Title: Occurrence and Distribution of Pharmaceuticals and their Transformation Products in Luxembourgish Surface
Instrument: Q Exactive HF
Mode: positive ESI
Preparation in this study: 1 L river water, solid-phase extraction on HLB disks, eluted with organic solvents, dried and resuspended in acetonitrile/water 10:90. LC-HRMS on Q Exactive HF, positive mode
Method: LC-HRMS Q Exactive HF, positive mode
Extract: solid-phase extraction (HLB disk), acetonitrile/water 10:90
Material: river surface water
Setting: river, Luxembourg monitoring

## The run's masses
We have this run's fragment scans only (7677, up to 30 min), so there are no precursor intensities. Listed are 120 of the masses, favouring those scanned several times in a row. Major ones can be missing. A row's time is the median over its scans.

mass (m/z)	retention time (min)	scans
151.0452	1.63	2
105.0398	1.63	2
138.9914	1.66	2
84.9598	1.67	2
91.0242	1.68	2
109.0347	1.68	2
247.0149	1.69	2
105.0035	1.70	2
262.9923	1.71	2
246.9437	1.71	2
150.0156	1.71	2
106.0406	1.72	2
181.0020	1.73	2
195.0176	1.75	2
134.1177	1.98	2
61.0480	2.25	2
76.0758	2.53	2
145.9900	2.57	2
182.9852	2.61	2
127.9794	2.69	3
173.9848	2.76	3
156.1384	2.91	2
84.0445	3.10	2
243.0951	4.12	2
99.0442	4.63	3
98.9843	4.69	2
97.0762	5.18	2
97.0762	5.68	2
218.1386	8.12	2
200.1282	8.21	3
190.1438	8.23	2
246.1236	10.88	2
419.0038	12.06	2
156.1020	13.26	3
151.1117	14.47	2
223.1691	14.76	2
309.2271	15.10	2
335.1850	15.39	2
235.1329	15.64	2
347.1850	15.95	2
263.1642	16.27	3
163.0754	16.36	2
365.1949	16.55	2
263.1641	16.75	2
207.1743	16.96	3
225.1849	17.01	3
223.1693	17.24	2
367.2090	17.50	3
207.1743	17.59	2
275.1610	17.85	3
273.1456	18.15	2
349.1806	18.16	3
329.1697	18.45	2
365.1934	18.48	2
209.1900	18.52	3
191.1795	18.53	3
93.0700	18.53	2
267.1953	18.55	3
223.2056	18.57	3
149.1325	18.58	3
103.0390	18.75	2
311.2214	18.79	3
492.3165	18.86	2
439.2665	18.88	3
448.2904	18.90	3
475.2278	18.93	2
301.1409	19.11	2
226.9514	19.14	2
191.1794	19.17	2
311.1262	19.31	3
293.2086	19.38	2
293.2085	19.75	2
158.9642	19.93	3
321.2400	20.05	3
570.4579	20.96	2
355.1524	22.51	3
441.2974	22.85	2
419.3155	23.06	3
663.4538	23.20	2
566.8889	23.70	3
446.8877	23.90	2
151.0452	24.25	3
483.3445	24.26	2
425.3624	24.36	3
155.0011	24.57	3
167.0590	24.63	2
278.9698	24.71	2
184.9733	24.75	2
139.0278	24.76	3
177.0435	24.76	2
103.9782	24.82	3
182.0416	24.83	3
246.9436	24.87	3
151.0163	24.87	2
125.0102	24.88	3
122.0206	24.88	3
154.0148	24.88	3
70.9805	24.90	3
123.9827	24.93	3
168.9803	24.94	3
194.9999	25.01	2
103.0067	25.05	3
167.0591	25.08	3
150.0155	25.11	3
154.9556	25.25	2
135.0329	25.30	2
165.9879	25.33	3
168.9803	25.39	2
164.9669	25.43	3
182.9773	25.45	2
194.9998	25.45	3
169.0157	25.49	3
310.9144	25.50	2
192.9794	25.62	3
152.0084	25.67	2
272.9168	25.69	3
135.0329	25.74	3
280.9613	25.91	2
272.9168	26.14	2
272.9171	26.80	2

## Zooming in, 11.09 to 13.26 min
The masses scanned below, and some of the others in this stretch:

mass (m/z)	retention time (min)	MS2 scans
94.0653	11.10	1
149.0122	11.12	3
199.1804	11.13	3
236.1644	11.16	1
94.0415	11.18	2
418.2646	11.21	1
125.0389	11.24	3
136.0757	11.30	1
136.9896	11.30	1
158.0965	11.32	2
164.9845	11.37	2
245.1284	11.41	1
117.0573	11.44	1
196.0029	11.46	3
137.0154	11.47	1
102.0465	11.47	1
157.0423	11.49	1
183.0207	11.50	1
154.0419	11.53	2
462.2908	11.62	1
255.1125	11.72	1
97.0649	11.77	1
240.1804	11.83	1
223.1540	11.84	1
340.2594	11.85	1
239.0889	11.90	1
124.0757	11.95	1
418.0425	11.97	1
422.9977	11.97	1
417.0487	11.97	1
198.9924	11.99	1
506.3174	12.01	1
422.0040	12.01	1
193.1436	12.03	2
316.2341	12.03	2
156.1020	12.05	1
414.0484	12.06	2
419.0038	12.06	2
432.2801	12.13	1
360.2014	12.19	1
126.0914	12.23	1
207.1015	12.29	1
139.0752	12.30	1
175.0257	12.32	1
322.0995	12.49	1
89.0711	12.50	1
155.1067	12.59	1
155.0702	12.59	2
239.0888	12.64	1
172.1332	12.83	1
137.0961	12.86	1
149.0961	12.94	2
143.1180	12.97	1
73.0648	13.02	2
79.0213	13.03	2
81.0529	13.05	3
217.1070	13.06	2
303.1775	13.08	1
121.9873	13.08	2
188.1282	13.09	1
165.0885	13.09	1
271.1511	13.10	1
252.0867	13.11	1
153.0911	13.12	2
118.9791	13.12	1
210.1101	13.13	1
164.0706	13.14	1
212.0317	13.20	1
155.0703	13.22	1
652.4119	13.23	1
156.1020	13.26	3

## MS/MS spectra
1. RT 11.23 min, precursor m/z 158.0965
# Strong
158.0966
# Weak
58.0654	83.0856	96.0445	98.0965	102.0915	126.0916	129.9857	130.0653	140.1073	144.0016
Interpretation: Tentative composition C11H12N+.

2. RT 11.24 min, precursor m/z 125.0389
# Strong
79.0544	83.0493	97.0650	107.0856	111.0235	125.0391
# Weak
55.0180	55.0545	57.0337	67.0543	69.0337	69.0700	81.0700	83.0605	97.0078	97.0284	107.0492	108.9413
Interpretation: Mass differences fit C2H4 to 97.0078.

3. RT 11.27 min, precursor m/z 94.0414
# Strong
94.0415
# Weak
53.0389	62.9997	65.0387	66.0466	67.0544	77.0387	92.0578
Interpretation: Mass differences fit CO to 66.0466. By mass alone: 77.0387 C6H5+, 65.0387 C5H5+, 53.0389 C4H5+.

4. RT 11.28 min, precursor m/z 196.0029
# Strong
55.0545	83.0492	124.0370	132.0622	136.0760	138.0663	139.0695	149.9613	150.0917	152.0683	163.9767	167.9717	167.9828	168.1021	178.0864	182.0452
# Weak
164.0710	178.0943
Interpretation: Probably not a sample metabolite as such: iron adduct ion, FeC4H12O5+. This scan alone may not settle the call. Confidence 0.95.

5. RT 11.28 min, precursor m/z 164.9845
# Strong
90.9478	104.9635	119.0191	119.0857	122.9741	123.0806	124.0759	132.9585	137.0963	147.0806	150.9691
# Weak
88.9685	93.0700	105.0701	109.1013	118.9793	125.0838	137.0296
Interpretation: Probably not a sample metabolite as such: iron adduct ion, FeC3H9O4+. This scan alone may not settle the call. Confidence 0.95.

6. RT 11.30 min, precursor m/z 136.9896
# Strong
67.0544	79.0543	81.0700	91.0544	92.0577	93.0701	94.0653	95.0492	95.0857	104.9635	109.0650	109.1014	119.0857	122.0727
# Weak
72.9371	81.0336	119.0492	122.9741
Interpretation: Mass differences fit CH4O to 104.9635.

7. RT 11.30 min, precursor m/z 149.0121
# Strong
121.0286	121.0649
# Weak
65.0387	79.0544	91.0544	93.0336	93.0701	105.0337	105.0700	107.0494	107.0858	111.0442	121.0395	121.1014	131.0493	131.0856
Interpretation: Unassigned.

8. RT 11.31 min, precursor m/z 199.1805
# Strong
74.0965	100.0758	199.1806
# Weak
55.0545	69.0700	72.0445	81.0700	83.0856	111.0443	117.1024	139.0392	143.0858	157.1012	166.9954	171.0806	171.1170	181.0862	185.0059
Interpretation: Tentatively 3-cyclohexyl-1,1-diethylurea, CCN(CC)C(=O)NC1CCCCC1 or a related isomer (C11H22N2O, [M+H]+). Confidence 0.50. Likely class: Organic carbonic acids and derivatives.
Structure candidates for C11H22N2O [M+H]+, most likely first: 3-cyclohexyl-1,1-diethylurea, CCN(CC)C(=O)NC1CCCCC1 28% | something else 72%
Assigned peaks: 199.1806 C11H23N2O+ precursor | 100.0758 C5H10NO+ (C6H13N lost) | 74.0965 C4H12N+

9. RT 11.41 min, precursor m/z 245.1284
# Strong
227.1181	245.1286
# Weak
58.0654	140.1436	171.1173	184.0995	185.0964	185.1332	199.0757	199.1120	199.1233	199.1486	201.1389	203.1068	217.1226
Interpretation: The ion is C14H17N2O2+. Confidence 1.00.
Assigned peaks: 245.1286 C14H17N2O2+ precursor | 227.1181 C14H15N2O+ (H2O lost)

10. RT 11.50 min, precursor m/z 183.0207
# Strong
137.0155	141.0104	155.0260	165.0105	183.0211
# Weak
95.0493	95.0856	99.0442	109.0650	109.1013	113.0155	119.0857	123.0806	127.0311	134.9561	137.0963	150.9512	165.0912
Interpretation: C9H8ClO2+; most likely C9H7ClO2 as [M+H]+. No structure assigned. Confidence 0.71.
Assigned peaks: 183.0211 C9H8ClO2+ precursor | 165.0105 C9H6ClO+ (H2O lost) | 155.0260 C8H8ClO+ (CO lost) | 141.0104 C7H6ClO+ (C2H2O lost) | 137.0155 C8H6Cl+ (CH2O2 lost) | 127.0311 C7H8Cl+ (C2O2 lost) | 113.0155 C6H6Cl+ (C3H2O2 lost) | 99.0442 C5H7O2+ (C4HCl lost)

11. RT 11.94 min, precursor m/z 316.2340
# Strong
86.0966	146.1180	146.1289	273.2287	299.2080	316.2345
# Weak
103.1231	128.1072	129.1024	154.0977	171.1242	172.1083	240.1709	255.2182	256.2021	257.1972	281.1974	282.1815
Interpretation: Tentative composition C14H30N5O3+. Confidence 0.88.
Assigned peaks: 316.2345 C14H30N5O3+ precursor | 299.2080 C14H27N4O3+ (NH3 lost) | 273.2287 C13H29N4O2+ (HNCO lost) | 255.2182 C13H27N4O+ (CH3NO2 lost) | 240.1709 C12H22N3O2+ (C2H8N2O lost) | 172.1083 C7H14N3O2+ | 171.1242 C7H15N4O+ | 154.0977 C7H12N3O+ | 146.1289 C6H16N3O+ | 146.1180 C7H16NO2+ | 129.1024 C6H13N2O+ | 128.1072 C7H14NO+ | 103.1231 C5H15N2+ | 86.0966 C5H12N+

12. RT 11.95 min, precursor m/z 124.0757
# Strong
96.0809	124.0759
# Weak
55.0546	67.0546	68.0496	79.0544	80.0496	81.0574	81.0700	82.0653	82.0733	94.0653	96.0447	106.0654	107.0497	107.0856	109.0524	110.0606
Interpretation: The ion is C7H10NO+. Confidence 0.99.
Assigned peaks: 124.0759 C7H10NO+ precursor | 106.0654 C7H8N+ (H2O lost) | 96.0809 C6H10N+ (CO lost) | 96.0447 C5H6NO+ (C2H4 lost) | 94.0653 C6H8N+ (CH2O lost) | 82.0653 C5H8N+ (C2H2O lost) | 81.0700 C6H9+ (HNCO lost) | 80.0496 C5H6N+ (C2H4O lost) | 79.0544 C6H7+ (CH3NO lost) | 55.0546 C4H7+ (C3H3NO lost)

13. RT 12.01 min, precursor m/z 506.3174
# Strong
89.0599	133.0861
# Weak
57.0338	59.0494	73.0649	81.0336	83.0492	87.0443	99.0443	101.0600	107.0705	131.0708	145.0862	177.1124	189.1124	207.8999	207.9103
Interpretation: C21H48NO12+; most likely C21H44O12 as [M+NH4]+. No structure assigned. Confidence 0.98.
Structure candidates for C21H44O12 [M+NH4]+, most likely first: OCCOCCOCCOCCOCCOCC(O)COCCOCCOCCOCCO (in silico) 6% | OCCOCCOCCOCCOCCOCCOCC(O)COCCOCCOCCO (in silico) 6% | something else 88%
Assigned peaks: 177.1124 C8H17O4+ | 145.0862 C7H13O3+ | 133.0861 C6H13O3+ | 101.0600 C5H9O2+ | 89.0599 C4H9O2+ | 87.0443 C4H7O2+

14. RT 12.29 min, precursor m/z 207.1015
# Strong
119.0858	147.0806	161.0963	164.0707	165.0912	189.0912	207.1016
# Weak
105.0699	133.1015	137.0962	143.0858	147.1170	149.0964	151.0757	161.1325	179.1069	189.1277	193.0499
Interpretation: The ion is C12H15O3+. Confidence 0.99.
Assigned peaks: 207.1016 C12H15O3+ precursor | 189.0912 C12H13O2+ (H2O lost) | 179.1069 C11H15O2+ (CO lost) | 165.0912 C10H13O2+ (C2H2O lost) | 161.0963 C11H13O+ (CH2O2 lost) | 151.0757 C9H11O2+ (C3H4O lost) | 149.0964 C10H13O+ (C2H2O2 lost) | 147.0806 C10H11O+ (C2H4O2 lost) | 143.0858 C11H11+ (CH2O2 + H2O lost) | 137.0962 C9H13O+ (C3H2O2 lost) | 133.1015 C10H13+ (C2H2O3 lost) | 119.0858 C9H11+ (C3H4O3 lost) | 105.0699 C8H9+

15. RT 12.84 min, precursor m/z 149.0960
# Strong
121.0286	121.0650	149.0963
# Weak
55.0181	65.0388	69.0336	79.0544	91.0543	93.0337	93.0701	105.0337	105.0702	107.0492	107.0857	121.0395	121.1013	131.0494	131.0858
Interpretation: The ion is C10H13O+. Confidence 1.00.
Assigned peaks: 149.0963 C10H13O+ precursor | 131.0858 C10H11+ (H2O lost) | 121.1013 C9H13+ (CO lost) | 121.0650 C8H9O+ (C2H4 lost) | 107.0857 C8H11+ (C2H2O lost) | 107.0492 C7H7O+ (C3H6 lost) | 105.0702 C8H9+ (C2H4O lost) | 105.0337 C7H5O+ (C3H8 lost) | 93.0701 C7H9+ (C3H4O lost) | 93.0337 C6H5O+ (C4H8 lost) | 91.0543 C7H7+ (C3H6O lost) | 79.0544 C6H7+ (C4H6O lost) | 69.0336 C4H5O+ (C6H8 lost) | 65.0388 C5H5+ (C5H8O lost) | 55.0181 C3H3O+ (C7H10 lost)

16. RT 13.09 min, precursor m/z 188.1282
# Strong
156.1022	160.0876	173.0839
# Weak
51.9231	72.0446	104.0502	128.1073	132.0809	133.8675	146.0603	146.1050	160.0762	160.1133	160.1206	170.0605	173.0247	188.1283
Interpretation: Tentative composition C9H18NO3+. Confidence 0.58.
Assigned peaks: 188.1283 C9H18NO3+ precursor | 156.1022 C8H14NO2+ (CH4O lost) | 128.1073 C7H14NO+ (C2H4O2 lost) | 104.0502 C7H6N+ | 72.0446 C3H6NO+

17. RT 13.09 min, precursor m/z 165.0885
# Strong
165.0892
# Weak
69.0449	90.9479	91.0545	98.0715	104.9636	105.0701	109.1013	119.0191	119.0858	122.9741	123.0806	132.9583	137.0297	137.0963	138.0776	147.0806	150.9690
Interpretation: Tentative composition C6H9N6+. This spectrum alone may not be enough to confirm it.

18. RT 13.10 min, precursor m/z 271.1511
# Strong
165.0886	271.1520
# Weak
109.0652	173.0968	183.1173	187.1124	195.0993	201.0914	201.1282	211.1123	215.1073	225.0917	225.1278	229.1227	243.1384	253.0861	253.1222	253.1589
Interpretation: Unknown.

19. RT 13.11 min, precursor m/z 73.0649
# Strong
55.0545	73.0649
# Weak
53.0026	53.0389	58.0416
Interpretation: C4H9O+; most likely C4H8O as [M+H]+. No structure assigned. Confidence 0.95. Likely class: Organooxygen compounds.
Structure candidates for C4H8O [M+H]+, most likely first: Butanone, CCC(C)=O 47% | 2-methylpropanal, CC(C)C=O 11% | something else 42%
Assigned peaks: 73.0649 C4H9O+ precursor | 55.0545 C4H7+ (H2O lost)

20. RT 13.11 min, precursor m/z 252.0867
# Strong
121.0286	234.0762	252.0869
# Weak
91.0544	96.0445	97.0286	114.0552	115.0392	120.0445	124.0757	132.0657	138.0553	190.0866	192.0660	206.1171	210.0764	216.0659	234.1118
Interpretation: C12H14NO5+; most likely C12H13NO5 as [M+H]+. No structure assigned. Confidence 0.88.
Structure candidates for C12H13NO5 [M+H]+, most likely first: O=C(O)CC(O)C1COC(c2ccccc2O)=N1 (in silico) 11% | something else 89%
Assigned peaks: 252.0869 C12H14NO5+ precursor | 234.0762 C12H12NO4+ (H2O lost) | 216.0659 C12H10NO3+ (2 H2O lost) | 192.0660 C10H10NO3+ (C2H4O2 lost) | 190.0866 C11H12NO2+ (CH2O3 lost) | 138.0553 C7H8NO2+ | 132.0657 C5H10NO3+ | 121.0286 C7H5O2+ | 114.0552 C5H8NO2+ | 97.0286 C5H5O2+

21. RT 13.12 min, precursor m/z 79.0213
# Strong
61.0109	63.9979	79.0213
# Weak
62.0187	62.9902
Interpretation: Dimethyl sulfoxide, C[S+](C)[O-]; C2H6OS, [M+H]+. No standard was run. Confidence 0.90.
Structure candidates for C2H6OS [M+H]+, most likely first: Dimethyl sulfoxide, C[S+](C)[O-] 90% | something else 10%
Assigned peaks: 79.0213 C2H7OS+ precursor | 61.0109 C2H5S+ (H2O lost)

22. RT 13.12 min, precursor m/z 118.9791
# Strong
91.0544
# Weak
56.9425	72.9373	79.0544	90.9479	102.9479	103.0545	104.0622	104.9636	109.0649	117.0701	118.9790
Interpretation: Unassigned.

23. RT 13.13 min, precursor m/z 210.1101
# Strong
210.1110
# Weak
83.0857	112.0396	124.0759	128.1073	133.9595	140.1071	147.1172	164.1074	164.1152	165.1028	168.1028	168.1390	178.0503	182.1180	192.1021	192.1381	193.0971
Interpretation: The ion is C9H17NNaO3+. Another ion of the same compound would help confirm this.

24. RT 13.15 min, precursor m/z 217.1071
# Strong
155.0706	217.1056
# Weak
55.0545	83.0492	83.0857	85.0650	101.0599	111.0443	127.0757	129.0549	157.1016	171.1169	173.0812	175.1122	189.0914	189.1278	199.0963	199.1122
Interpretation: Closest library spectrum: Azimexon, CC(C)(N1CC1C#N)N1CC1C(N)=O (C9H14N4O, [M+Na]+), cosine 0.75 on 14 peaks; too weak to name it. Tentative formulas, best first: C10H17O5+, score 0.88. If right, neutral C10H16O5, [M+H]+. Assuming C10H17O5+: assigned ions: 199.0963 C10H15O4+, 173.0812 C8H13O4+, 155.0706 C8H11O3+, 129.0549 C6H9O3+, 127.0757 C7H11O2+, 111.0443 C6H7O2+, 101.0599 C5H9O2+, 85.0650 C5H9O+, 83.0857 C6H11+, 83.0492 C5H7O+, 55.0545 C4H7+.

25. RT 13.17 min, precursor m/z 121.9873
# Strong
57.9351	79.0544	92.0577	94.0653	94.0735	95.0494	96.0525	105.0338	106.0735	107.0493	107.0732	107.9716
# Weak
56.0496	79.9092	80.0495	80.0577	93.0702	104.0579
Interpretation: No confident match or formula.

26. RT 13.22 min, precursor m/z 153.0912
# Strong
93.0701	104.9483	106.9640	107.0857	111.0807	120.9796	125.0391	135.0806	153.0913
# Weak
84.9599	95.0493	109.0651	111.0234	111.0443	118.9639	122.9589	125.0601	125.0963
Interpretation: The ion is C9H13O2+.

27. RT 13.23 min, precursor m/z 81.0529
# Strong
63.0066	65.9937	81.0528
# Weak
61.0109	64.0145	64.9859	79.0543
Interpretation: Tentative composition C5H6N+. What was isolated is the M+1 isotope of that ion.

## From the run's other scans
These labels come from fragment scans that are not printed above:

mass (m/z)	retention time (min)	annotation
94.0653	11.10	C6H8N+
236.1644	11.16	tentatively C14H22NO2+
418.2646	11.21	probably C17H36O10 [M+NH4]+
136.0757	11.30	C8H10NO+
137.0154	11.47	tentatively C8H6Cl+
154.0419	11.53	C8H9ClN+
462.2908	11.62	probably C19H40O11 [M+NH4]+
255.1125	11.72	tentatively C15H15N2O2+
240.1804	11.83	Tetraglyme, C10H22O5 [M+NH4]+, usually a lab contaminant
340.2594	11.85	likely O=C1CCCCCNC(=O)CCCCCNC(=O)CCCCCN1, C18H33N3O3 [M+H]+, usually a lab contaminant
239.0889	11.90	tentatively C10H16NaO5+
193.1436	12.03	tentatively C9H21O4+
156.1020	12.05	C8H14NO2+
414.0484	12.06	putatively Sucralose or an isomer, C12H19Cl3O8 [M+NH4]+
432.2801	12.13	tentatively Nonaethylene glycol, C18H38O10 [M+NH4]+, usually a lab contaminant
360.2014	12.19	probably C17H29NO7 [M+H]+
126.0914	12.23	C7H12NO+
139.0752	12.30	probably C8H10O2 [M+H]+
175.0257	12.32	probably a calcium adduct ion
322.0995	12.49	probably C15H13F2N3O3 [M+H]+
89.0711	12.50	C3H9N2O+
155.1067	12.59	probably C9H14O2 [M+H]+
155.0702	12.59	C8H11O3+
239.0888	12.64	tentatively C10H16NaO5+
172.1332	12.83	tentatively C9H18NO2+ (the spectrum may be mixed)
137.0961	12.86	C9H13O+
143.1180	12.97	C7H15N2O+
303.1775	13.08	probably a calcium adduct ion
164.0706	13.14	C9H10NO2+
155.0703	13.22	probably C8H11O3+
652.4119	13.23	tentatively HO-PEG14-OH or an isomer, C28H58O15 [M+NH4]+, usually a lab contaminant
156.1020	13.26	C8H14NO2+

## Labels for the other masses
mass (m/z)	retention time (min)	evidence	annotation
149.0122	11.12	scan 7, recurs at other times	unlabelled (perhaps background, or a peak's tail)
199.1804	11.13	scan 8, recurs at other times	tentatively 3-cyclohexyl-1,1-diethylurea or an isomer, C11H22N2O [M+H]+ (perhaps background, or a peak's tail)
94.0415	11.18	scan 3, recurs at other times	unlabelled (perhaps background, or a peak's tail)
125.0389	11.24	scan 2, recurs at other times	unlabelled (perhaps background, or a peak's tail)
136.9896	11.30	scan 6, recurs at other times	unlabelled (perhaps background, or a peak's tail)
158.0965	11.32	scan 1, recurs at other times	tentatively C11H12N+ (perhaps background, or a peak's tail)
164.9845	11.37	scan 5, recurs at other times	probably an iron adduct ion (perhaps background, or a peak's tail)
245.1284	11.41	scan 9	C14H17N2O2+
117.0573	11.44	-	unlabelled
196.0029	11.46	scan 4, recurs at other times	probably an iron adduct ion (perhaps background, or a peak's tail)
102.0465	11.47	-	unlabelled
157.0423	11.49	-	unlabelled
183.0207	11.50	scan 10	probably C9H7ClO2 [M+H]+
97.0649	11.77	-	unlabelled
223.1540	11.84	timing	probably [M+H]+ of the molecule that gives 240.1804 (Tetraglyme), usually a lab contaminant
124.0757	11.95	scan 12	C7H10NO+
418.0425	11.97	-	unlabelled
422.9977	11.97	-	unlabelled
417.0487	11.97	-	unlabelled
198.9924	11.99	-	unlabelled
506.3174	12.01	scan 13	probably C21H44O12 [M+NH4]+
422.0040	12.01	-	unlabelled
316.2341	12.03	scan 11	tentatively C14H30N5O3+
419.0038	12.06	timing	probably [M+Na]+ of the molecule that gives 414.0484 (putatively Sucralose or an isomer)
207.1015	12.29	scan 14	C12H15O3+
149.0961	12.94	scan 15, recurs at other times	C10H13O+ (perhaps background, or a peak's tail)
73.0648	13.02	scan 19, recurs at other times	probably C4H8O [M+H]+ (perhaps background, or a peak's tail)
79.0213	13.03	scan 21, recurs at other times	Dimethyl sulfoxide, C2H6OS [M+H]+, usually a lab contaminant (perhaps background, or a peak's tail)
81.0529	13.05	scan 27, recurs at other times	perhaps an isotope peak of C5H6N+ (perhaps background, or a peak's tail)
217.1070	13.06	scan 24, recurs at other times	unlabelled (perhaps background, or a peak's tail)
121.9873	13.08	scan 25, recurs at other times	unlabelled (perhaps background, or a peak's tail)
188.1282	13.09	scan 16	tentatively C9H18NO3+
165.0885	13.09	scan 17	tentatively C6H9N6+
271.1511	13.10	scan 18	unlabelled
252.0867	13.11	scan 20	probably C12H13NO5 [M+H]+
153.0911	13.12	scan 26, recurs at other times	probably C9H13O2+ (perhaps background, or a peak's tail)
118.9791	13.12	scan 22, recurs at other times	unlabelled (perhaps background, or a peak's tail)
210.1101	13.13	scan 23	probably C9H17NNaO3+
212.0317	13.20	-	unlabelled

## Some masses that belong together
- At 11.83 min, 2 masses probably come from one molecule, Tetraglyme (C10H22O5), usually a lab contaminant: 240.1804 [M+NH4]+ and 223.1540 [M+H]+.
- At 12.06 min, 2 masses probably come from one molecule, putatively Sucralose or an isomer (C12H19Cl3O8): 414.0484 [M+NH4]+ and 419.0038 [M+Na]+.